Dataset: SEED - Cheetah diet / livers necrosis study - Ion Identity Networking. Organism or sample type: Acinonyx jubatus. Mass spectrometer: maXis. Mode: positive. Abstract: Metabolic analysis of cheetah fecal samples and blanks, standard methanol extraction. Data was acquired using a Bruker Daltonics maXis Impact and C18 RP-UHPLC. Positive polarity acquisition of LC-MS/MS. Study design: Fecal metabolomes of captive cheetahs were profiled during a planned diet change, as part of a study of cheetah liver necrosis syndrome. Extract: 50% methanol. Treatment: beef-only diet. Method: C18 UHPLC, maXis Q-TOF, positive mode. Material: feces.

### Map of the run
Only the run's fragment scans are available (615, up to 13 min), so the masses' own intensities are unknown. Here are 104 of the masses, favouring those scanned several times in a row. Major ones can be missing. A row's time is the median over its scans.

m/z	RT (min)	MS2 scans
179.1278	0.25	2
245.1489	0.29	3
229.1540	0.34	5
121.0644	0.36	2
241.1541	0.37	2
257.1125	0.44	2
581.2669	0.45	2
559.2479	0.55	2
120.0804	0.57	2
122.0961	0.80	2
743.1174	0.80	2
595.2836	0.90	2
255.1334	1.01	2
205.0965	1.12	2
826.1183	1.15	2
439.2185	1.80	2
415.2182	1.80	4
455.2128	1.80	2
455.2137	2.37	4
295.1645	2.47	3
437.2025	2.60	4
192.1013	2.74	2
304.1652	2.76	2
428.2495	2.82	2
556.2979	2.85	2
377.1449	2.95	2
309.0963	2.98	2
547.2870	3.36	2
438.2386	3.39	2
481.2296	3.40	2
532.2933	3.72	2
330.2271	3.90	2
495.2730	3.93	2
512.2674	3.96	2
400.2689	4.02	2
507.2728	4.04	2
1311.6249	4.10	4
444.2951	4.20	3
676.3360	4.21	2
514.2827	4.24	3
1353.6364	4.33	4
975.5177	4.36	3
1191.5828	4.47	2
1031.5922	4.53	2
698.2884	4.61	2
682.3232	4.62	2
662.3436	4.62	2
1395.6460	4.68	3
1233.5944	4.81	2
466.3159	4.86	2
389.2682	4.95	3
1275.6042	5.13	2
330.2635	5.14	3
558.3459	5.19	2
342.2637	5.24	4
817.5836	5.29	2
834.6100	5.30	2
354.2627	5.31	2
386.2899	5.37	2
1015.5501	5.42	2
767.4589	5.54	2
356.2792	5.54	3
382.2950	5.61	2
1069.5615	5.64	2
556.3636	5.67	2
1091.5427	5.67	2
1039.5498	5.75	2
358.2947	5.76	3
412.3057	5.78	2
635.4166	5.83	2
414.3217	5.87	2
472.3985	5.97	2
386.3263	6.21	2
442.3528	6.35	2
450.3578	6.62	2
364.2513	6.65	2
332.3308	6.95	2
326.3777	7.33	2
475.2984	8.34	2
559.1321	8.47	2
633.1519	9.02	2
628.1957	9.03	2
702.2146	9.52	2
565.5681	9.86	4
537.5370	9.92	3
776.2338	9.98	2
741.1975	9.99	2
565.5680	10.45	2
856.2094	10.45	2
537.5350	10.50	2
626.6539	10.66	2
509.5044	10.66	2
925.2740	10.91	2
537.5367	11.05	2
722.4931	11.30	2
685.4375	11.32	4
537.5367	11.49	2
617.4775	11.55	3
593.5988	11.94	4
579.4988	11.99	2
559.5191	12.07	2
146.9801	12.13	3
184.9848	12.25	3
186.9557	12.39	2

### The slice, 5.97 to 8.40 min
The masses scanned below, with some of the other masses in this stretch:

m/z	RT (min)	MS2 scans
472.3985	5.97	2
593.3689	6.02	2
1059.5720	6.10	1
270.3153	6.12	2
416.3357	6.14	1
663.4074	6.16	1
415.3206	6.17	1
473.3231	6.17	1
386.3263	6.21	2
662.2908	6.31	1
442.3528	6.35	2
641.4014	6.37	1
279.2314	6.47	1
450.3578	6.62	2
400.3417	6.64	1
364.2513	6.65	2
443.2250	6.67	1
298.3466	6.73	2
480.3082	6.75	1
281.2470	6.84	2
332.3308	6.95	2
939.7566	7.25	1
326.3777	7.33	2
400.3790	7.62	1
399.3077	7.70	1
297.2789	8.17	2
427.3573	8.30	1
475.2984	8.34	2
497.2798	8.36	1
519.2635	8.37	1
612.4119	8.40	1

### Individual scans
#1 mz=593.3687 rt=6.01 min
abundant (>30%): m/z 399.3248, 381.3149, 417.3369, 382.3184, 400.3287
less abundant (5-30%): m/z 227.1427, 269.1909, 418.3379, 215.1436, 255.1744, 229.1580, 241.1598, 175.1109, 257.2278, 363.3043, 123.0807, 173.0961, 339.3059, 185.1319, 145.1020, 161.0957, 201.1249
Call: Likely formula C33H52O9 ([M+H]+, ion C33H53O9+). (p = 0.75).
Peak formulas, by exact mass:
  417.3369 C27H45O3+ (loss of C6H8O6)
  399.3248 C27H43O2+ (loss of C6H10O7)
  381.3149 C27H41O+
  363.3043 C27H39+
  255.1744 C18H23O+
  229.1580 C16H21O+
  227.1427 C16H19O+
  215.1436 C15H19O+
  185.1319 C14H17+
  175.1109 C12H15O+
  173.0961 C12H13O+
  161.0957 C11H13O+
  123.0807 C8H11O+

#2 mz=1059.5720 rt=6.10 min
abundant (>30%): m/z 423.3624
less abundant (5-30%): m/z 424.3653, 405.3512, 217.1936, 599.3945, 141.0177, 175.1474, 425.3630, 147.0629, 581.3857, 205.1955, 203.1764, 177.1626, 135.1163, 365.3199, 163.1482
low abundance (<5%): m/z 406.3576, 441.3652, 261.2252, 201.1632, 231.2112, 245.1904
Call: Likely formula C53H86O21 ([M+H]+, ion C53H87O21+). (p = 0.86).
Peak formulas, by exact mass:
  599.3945 C36H55O7+
  425.3630 C26H49O4+
  423.3624 C30H47O+
  405.3512 C30H45+
  365.3199 C27H41+
  217.1936 C16H25+
  205.1955 C15H25+
  201.1632 C15H21+
  177.1626 C13H21+
  175.1474 C13H19+
  163.1482 C12H19+
  141.0177 C6H5O4+
  135.1163 C10H15+

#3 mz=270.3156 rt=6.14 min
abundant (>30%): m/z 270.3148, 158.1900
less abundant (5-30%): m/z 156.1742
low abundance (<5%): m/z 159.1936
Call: Likely Dimethyldioctylammonium, CCCCCCCC[N+](C)(C)CCCCCCCC (C18H40N, [M]+). (p = 0.83). Likely class: Organonitrogen compounds.
Peak formulas, by exact mass:
  270.3148 precursor
  158.1900 C10H24N+ (loss of C8H16)
  156.1742 C10H22N+ (loss of C8H18)
Structure candidates for C18H40N [M]+, most likely first:
  0.83 Dimethyldioctylammonium, CCCCCCCC[N+](C)(C)CCCCCCCC
  0.17 none of these

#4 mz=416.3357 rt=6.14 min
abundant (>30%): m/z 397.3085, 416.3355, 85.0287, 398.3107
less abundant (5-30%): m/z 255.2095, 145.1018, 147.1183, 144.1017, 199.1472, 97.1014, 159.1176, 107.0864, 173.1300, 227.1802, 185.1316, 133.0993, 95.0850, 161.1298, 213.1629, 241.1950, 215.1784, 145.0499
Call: The ion is C23H46NO5+. A better scan would help confirm this.

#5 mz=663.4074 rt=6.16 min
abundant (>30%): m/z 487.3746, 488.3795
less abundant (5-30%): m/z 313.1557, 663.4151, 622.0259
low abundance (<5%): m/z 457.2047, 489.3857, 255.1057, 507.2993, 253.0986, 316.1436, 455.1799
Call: Likely formula C35H60O10 ([M+Na]+, ion C35H60NaO10+). (p = 0.82). Likely class: Steroids and steroid derivatives.
Peak formulas, by exact mass:
  487.3746 C29H52NaO4+ (loss of C6H8O6)

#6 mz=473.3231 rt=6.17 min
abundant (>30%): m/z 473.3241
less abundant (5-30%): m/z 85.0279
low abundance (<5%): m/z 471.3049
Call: Likely trihydroxycholestanoic acid, CC(CCCC(C)C1CCC2C3C(O)CC4CC(O)CCC4(C)C3CC(O)C12C)C(=O)O or a close isomer (C27H46O5, [M+Na]+). (p = 0.75). Likely class: Steroids and steroid derivatives. A better scan would help confirm this.
Peak formulas, by exact mass:
  473.3241 precursor
  85.0279 C4H5O2+
Structure candidates for C27H46O5 [M+Na]+, most likely first:
  0.13 trihydroxycholestanoic acid, CC(CCCC(C)C1CCC2C3C(O)CC4CC(O)CCC4(C)C3CC(O)C12C)C(=O)O
  0.04 CCC1C(O)C2C(CC(O)C3(C)C(C(C)CC(C)C(=O)O)CCC23)C2(C)CCC(O)CC12
  0.83 none of these

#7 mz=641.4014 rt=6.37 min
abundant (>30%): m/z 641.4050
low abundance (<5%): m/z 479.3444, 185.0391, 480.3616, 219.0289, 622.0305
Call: Likely formula C36H58O8 ([M+Na]+, ion C36H58NaO8+).

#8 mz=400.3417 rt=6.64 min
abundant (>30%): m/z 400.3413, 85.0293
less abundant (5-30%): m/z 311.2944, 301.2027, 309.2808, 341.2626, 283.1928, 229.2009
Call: The ion is C23H46NO4+. A better scan would help confirm this.

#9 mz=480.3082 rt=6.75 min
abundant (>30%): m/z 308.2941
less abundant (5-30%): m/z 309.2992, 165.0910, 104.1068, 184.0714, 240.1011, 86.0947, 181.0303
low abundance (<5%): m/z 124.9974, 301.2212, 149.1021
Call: [M+H]+ of C23H46NO7P; a weak lead is GP-NAE 18:1, CCCCCCCCC=CCCCCCCCC(=O)NCCOP(=O)(O)OCC(O)CO or something close to it. (p = 0.59). Likely class: Glycerophospholipids.
Peak formulas, by exact mass:
  308.2941 C20H38NO+ (loss of C3H9O6P)
  165.0910 C10H13O2+
  104.1068 C5H14NO+

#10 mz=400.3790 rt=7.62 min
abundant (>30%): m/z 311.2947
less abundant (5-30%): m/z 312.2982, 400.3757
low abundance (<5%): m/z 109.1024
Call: Best ion formula, uncertain: C24H50NO3+. (p = 0.90).
Peak formulas, by exact mass:
  400.3757 precursor
  311.2947 C20H39O2+ (loss of C4H11NO)

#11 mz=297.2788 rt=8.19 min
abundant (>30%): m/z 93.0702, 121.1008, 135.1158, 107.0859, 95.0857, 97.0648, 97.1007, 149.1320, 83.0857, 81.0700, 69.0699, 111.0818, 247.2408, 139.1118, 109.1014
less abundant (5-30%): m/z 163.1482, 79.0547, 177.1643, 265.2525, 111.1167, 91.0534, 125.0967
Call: Likely formula C19H36O2 ([M+H]+, ion C19H37O2+). (p = 0.83). Likely class: Fatty Acyls.
Peak formulas, by exact mass:
  265.2525 C18H33O+ (loss of CH4O)
  247.2408 C18H31+
  163.1482 C12H19+
  149.1320 C11H17+
  139.1118 C9H15O+ (loss of C10H22O)
  135.1158 C10H15+
  125.0967 C8H13O+ (loss of C11H24O)
  121.1008 C9H13+
  111.1167 C8H15+ (loss of C11H22O2)
  109.1014 C8H13+ (loss of C11H24O2)
  107.0859 C8H11+
  97.1007 C7H13+
  97.0648 C6H9O+
  95.0857 C7H11+
  93.0702 C7H9+
  91.0534 C7H7+
  83.0857 C6H11+
  81.0700 C6H9+
  79.0547 C6H7+
  69.0699 C5H9+

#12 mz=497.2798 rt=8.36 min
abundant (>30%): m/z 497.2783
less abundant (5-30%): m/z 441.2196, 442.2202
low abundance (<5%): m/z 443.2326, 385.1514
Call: Best ion formula, uncertain: C28H43NaO4P+. Another ion of the same compound would help confirm this.

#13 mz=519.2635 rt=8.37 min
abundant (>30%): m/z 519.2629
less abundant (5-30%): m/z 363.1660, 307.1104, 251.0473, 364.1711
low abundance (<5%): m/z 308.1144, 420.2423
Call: Candidate ion formulas, none certain: C26H39N4O5S+ 0.10. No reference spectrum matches.

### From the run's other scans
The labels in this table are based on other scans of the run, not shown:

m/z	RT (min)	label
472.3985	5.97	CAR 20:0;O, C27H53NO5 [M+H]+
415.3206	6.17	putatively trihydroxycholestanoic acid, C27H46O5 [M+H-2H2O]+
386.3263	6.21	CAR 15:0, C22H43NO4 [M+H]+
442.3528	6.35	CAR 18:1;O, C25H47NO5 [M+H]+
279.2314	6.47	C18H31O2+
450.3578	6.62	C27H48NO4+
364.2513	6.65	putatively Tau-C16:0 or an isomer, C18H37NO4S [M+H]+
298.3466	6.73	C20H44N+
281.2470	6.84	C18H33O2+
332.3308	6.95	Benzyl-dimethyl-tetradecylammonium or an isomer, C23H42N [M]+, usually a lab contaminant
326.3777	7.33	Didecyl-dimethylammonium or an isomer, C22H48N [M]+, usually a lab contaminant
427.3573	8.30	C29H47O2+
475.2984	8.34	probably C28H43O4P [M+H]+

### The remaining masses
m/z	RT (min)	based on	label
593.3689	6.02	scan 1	probably C33H52O9 [M+H]+
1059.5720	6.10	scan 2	probably C53H86O21 [M+H]+
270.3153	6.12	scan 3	likely Dimethyldioctylammonium, C18H40N [M]+, usually a lab contaminant
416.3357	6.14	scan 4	probably C23H46NO5+
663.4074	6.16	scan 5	probably C35H60O10 [M+Na]+
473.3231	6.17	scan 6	likely trihydroxycholestanoic acid or an isomer, C27H46O5 [M+Na]+
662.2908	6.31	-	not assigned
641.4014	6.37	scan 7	probably C36H58O8 [M+Na]+
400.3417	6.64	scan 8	probably C23H46NO4+
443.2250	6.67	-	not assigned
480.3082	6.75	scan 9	tentatively GP-NAE 18:1 or an isomer, C23H46NO7P [M+H]+
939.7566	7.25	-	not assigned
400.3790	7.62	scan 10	tentatively C24H50NO3+
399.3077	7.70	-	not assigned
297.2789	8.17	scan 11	probably C19H36O2 [M+H]+
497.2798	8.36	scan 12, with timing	probably [M+Na]+ of the molecule that gives 475.2984 (C28H43O4P)
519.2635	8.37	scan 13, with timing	probably [M+2Na-H]+ of the molecule that gives 475.2984 (C28H43O4P)
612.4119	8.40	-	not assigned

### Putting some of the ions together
- At 8.34 min, 3 masses probably come from one molecule, C28H43O4P: 475.2984 [M+H]+, 497.2798 [M+Na]+ and 519.2635 [M+2Na-H]+.